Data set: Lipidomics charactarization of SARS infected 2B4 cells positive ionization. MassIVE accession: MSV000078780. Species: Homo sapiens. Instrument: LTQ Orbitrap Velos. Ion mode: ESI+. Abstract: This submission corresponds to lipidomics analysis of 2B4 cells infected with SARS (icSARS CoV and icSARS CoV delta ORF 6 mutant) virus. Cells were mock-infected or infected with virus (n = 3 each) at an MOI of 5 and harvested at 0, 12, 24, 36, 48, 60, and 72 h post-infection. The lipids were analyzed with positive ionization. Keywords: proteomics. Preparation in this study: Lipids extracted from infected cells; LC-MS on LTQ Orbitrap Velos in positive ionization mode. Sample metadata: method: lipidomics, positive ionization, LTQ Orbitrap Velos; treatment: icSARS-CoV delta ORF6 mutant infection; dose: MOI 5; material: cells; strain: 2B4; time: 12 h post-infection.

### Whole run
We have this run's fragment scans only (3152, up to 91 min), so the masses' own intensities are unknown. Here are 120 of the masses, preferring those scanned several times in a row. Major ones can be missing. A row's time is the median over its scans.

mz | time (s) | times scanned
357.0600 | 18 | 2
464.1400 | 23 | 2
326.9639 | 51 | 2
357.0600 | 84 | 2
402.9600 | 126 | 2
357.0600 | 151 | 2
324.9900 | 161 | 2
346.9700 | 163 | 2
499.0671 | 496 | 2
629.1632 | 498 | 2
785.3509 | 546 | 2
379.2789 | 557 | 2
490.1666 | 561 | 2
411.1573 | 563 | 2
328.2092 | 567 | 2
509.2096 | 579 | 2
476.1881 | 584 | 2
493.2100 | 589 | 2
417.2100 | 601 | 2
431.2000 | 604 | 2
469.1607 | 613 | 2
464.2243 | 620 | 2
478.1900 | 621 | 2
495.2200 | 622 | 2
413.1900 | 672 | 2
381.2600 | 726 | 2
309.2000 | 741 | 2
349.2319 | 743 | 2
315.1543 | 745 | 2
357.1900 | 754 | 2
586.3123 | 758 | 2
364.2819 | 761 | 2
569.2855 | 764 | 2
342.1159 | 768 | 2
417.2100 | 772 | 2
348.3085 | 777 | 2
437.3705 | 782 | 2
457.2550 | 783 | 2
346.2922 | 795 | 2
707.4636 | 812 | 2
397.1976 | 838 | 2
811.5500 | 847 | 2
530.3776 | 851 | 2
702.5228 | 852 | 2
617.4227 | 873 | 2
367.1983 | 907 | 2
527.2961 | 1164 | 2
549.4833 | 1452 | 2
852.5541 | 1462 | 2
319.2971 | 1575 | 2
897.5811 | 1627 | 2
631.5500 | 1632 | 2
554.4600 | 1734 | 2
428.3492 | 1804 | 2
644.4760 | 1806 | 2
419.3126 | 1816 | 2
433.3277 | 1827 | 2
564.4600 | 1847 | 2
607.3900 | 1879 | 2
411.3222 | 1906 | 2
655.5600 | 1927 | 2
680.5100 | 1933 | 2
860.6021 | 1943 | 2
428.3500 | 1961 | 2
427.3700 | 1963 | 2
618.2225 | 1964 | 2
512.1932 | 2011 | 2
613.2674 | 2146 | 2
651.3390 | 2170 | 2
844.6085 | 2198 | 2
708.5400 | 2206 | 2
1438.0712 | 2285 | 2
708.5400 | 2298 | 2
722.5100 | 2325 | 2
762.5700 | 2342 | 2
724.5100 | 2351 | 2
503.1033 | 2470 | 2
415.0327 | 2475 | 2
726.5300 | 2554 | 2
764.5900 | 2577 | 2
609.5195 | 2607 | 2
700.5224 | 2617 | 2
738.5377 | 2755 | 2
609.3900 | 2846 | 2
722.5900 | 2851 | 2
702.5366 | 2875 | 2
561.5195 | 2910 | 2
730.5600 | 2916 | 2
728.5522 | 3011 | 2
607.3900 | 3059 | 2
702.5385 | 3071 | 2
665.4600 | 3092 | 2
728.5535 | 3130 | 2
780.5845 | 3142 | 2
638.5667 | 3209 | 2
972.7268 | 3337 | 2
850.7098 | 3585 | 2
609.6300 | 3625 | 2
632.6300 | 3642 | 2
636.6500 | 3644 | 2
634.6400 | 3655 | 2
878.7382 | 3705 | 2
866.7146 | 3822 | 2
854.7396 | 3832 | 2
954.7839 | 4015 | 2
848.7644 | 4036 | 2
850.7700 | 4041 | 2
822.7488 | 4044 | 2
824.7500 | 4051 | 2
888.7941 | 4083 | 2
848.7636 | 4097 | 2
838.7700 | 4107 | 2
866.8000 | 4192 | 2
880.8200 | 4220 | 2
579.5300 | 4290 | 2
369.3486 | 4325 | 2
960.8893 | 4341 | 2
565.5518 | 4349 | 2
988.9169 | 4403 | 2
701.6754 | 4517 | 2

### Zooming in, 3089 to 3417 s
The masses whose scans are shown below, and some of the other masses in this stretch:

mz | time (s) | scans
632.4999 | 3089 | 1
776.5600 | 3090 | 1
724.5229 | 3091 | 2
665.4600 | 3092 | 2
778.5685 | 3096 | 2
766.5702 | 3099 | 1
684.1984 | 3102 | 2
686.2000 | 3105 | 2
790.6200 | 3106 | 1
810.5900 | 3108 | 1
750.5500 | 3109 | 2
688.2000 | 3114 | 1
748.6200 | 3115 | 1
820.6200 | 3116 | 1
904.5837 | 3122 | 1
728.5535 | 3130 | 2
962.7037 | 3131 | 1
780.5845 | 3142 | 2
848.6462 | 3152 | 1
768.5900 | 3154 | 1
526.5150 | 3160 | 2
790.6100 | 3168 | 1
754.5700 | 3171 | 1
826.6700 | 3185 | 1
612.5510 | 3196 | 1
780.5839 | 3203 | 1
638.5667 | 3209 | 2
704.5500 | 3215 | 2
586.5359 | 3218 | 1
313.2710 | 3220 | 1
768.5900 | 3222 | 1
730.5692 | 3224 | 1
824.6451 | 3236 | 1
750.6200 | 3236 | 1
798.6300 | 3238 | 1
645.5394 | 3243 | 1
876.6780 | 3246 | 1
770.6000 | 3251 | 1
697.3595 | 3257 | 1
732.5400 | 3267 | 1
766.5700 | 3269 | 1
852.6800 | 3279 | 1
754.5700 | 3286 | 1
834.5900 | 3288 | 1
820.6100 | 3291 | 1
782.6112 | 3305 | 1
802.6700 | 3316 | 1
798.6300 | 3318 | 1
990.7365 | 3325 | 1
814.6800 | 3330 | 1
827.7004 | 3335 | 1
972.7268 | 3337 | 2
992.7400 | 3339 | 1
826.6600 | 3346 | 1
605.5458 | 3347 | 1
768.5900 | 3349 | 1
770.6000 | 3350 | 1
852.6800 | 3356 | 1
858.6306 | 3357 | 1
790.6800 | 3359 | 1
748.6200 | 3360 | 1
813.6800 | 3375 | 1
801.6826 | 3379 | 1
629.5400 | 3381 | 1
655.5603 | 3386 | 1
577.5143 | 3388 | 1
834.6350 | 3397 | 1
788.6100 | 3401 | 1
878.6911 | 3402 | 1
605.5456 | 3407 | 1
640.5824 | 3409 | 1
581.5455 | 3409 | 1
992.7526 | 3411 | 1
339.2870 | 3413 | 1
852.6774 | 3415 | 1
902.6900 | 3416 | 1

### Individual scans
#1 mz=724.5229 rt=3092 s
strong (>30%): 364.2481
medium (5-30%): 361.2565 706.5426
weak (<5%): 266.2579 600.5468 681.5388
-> Ion formula C41H75NO7P+; adduct and structure open. This scan alone may not settle the call.

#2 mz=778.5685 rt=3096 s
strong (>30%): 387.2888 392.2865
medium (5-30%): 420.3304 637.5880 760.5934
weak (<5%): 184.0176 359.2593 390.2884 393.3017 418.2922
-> Ion formula C45H81NO7P+; adduct and structure open.

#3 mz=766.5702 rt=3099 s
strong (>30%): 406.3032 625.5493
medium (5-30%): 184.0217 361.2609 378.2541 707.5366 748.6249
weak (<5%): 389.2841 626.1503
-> Ion formula probably C44H81NO7P+. This scan alone may not settle the call.
Assigned peaks: m/z 406.3032 C25H42O4+•; m/z 625.5493 C42H73O3+ (C2H8NO4P lost)

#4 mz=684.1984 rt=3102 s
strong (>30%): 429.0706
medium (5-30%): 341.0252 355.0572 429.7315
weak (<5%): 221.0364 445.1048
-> Reads as siloxane background ion. This scan alone may not settle the call.

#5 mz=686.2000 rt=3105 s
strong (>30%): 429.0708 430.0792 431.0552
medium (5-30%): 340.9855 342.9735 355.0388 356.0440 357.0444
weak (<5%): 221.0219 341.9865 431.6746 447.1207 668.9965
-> Reads as siloxane background ion. This scan alone may not settle the call.

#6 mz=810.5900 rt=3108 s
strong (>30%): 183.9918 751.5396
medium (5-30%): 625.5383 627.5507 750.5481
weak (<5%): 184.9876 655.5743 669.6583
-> Ion formula probably C46H85NO8P+. This scan alone may not settle the call.

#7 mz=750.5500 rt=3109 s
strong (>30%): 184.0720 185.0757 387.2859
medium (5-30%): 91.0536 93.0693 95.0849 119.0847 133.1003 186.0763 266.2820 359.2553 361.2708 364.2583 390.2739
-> Fragments with one fitting formula: 133.1003 C10H13+, 119.0847 C9H11+, 95.0849 C7H11+, 93.0693 C7H9+, 91.0536 C7H7+.

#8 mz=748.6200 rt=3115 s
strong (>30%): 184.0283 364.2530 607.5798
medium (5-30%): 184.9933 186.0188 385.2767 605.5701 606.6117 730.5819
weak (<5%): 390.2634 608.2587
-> Ion formula probably C42H87NO7P+. This scan alone may not settle the call.

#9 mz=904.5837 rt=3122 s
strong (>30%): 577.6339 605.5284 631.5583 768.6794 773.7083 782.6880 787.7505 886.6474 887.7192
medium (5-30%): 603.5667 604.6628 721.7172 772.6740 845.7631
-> Ion formula probably C47H87NO13P+. Much of the strong signal is not assigned to this ion.

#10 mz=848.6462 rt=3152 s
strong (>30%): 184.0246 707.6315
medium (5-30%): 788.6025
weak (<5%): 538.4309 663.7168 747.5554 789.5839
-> Ion formula probably C50H91NO7P+.

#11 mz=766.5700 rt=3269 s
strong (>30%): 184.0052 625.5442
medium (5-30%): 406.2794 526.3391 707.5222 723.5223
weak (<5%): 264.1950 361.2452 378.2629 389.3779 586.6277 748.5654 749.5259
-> Ion formula probably C44H81NO7P+.
Assigned peaks: m/z 378.2629 C22H36NO4+; m/z 707.5222 C41H74NO6P+•

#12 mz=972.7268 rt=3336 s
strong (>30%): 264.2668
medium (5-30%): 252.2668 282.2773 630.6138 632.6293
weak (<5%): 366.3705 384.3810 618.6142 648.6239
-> Ion C54H102NO13+, likely [M+H]+ of C54H101NO13; structure open. Likely class: Sphingolipids.
Assigned peaks: m/z 252.2668 C17H34N+; m/z 264.2668 C18H34N+; m/z 282.2773 C18H36NO+; m/z 384.3810 C24H50NO2+; m/z 630.6138 C42H80NO2+; m/z 632.6293 C42H82NO2+; m/z 648.6239 C42H82NO3+

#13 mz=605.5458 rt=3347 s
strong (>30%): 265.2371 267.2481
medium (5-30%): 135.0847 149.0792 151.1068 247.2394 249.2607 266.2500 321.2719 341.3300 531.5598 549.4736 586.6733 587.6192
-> Ion formula probably C39H73O4+.

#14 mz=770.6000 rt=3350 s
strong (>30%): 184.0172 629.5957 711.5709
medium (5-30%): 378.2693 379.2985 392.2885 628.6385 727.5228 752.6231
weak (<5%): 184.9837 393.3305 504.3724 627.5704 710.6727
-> Ion formula probably C44H85NO7P+.

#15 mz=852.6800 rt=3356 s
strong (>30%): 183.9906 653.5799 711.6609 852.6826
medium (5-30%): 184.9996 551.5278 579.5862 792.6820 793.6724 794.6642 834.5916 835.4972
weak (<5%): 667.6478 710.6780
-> Ion formula probably C50H95NO7P+. This scan alone may not settle the call.
Assigned peaks: m/z 183.9906 C7H5O4P+•; m/z 653.5799 C44H77O3+; m/z 710.6780 C48H88NO2+ (C2H7O5P lost); m/z 711.6609 C48H87O3+ (C2H8NO4P lost); m/z 852.6826 precursor

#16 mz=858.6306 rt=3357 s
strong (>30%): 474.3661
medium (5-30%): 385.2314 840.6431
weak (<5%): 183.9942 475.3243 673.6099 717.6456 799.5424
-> Ion formula C51H89NO7P+; adduct and structure open. Likely class: Glycerophospholipids. This scan alone may not settle the call.
Assigned peaks: m/z 385.2314 C17H38O7P+; m/z 474.3661 C26H53NO4P+

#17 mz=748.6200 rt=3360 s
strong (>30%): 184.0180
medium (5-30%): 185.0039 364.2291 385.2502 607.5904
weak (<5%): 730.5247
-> Ion formula probably C42H87NO7P+. This scan alone may not settle the call. Much of the strong signal is not assigned to this ion.

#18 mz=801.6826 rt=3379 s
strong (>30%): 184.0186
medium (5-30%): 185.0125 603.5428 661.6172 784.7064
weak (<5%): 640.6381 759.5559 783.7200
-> Ion formula probably C46H94N2O6P+. This scan alone may not settle the call.

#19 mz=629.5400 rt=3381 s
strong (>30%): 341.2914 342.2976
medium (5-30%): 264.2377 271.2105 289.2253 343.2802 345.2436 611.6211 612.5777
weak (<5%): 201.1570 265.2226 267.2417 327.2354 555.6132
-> Candidate ion formulas, none certain: C36H73N2O6+ 0.13.

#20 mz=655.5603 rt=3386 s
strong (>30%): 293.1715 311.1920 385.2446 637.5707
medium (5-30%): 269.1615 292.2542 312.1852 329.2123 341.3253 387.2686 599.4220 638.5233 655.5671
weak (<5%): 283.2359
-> Ion formula C43H75O4+; adduct and structure open. This scan alone may not settle the call. Much of the strong signal is not assigned to this ion.

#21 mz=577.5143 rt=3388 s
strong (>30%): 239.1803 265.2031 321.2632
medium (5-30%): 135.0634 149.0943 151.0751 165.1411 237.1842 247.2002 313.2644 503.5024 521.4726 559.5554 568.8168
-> Ion formula C37H69O4+; adduct and structure open. This scan alone may not settle the call.

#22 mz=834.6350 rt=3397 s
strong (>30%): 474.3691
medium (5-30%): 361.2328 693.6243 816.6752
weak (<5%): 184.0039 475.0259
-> Ion formula probably C49H89NO7P+. This scan alone may not settle the call.
Assigned peaks: m/z 474.3691 C26H53NO4P+; m/z 693.6243 C44H86O3P+ (C5H3NO4 lost)

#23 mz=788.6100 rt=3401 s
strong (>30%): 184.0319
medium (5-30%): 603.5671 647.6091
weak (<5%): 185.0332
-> Ion formula probably C44H87NO8P+.

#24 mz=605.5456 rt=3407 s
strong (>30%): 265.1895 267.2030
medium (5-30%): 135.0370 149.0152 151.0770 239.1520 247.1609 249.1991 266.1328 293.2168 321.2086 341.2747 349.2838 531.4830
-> Ion formula C39H73O4+; adduct and structure open. This scan alone may not settle the call.

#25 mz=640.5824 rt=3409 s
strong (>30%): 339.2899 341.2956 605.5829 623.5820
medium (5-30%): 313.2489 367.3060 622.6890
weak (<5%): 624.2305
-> Ion formula C39H78NO5+; adduct and structure open.

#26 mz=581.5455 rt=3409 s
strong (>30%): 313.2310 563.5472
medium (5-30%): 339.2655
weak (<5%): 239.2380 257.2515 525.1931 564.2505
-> Ion formula probably C37H73O4+. This scan alone may not settle the call. Much of the strong signal is not assigned to this ion.

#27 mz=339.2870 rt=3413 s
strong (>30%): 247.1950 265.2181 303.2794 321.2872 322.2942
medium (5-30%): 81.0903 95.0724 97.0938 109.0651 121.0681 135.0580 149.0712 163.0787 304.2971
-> Ion formula probably C21H39O3+. This scan alone may not settle the call. Much of the strong signal is not assigned to this ion.

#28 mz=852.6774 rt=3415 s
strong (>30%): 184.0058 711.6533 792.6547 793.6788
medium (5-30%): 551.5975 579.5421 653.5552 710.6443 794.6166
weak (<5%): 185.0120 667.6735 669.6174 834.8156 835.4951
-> Ion C50H95NO7P+, likely [M+H]+ of C50H94NO7P; structure open. Likely class: Glycerophospholipids. This scan alone may not settle the call.
Assigned peaks: m/z 792.6547 C48H91NO5P+ (C2H4O2 lost); m/z 793.6788 C49H94O5P+ (CHNO2 lost); m/z 794.6166 C47H87O7P+•

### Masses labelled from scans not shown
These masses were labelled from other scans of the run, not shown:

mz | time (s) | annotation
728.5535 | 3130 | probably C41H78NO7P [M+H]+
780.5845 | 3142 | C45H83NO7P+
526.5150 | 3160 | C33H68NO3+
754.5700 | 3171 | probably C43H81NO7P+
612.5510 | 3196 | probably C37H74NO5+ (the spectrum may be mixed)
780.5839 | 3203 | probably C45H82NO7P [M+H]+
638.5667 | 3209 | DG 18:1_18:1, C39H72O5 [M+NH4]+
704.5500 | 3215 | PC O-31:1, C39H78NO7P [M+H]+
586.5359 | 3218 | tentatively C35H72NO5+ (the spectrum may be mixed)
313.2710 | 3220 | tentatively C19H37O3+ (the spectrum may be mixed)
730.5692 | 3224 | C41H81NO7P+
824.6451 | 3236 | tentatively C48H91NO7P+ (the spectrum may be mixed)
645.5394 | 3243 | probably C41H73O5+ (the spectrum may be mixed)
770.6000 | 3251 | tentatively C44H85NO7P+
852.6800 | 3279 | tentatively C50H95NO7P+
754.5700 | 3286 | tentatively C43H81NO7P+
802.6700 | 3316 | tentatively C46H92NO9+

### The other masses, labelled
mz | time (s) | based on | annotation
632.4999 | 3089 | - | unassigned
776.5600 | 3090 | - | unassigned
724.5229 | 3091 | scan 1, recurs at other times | probably C41H75NO7P+ (perhaps background, or a peak's tail)
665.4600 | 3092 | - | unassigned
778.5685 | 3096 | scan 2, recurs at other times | probably C45H81NO7P+ (perhaps background, or a peak's tail)
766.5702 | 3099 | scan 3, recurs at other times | tentatively C44H81NO7P+ (perhaps background, or a peak's tail)
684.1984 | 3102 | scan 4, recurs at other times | probably a siloxane background ion (perhaps background, or a peak's tail)
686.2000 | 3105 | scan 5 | probably a siloxane background ion
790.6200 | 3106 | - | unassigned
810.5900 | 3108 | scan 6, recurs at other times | tentatively C46H85NO8P+ (perhaps background, or a peak's tail)
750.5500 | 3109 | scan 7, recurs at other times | unassigned (perhaps background, or a peak's tail)
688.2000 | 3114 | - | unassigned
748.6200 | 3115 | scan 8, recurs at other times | tentatively C42H87NO7P+ (perhaps background, or a peak's tail)
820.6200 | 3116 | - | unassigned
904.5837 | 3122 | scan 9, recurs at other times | tentatively C47H87NO13P+ (the spectrum may be mixed) (perhaps background, or a peak's tail)
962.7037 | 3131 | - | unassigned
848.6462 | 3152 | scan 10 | tentatively C50H91NO7P+
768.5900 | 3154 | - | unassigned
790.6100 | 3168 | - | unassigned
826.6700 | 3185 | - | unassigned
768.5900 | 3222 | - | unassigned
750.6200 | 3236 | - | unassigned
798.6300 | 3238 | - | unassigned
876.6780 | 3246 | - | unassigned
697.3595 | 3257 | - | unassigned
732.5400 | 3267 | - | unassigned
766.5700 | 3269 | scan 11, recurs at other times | tentatively C44H81NO7P+ (perhaps background, or a peak's tail)
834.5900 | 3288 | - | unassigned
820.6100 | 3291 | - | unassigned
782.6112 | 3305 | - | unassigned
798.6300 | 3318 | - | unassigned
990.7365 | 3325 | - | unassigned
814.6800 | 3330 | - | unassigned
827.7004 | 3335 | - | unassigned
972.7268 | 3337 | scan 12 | probably C54H101NO13 [M+H]+
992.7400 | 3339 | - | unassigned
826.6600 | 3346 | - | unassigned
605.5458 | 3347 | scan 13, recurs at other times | tentatively C39H73O4+ (perhaps background, or a peak's tail)
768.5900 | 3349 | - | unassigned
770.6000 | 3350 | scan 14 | tentatively C44H85NO7P+
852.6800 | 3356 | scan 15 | tentatively C50H95NO7P+
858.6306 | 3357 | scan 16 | probably C51H89NO7P+
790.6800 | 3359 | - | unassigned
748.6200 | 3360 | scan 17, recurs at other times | tentatively C42H87NO7P+ (the spectrum may be mixed) (perhaps background, or a peak's tail)
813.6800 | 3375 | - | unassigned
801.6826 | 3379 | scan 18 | tentatively C46H94N2O6P+
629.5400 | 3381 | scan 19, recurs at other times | unassigned (perhaps background, or a peak's tail)
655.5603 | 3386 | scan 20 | probably C43H75O4+ (the spectrum may be mixed)
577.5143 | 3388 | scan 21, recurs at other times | probably C37H69O4+ (perhaps background, or a peak's tail)
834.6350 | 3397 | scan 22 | tentatively C49H89NO7P+
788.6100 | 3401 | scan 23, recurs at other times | tentatively C44H87NO8P+ (perhaps background, or a peak's tail)
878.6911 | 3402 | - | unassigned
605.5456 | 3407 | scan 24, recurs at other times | probably C39H73O4+ (perhaps background, or a peak's tail)
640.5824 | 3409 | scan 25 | probably C39H78NO5+
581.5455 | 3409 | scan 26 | tentatively C37H73O4+ (the spectrum may be mixed)
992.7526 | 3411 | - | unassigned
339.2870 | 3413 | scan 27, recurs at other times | tentatively C21H39O3+ (the spectrum may be mixed) (perhaps background, or a peak's tail)
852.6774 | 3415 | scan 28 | probably C50H94NO7P [M+H]+
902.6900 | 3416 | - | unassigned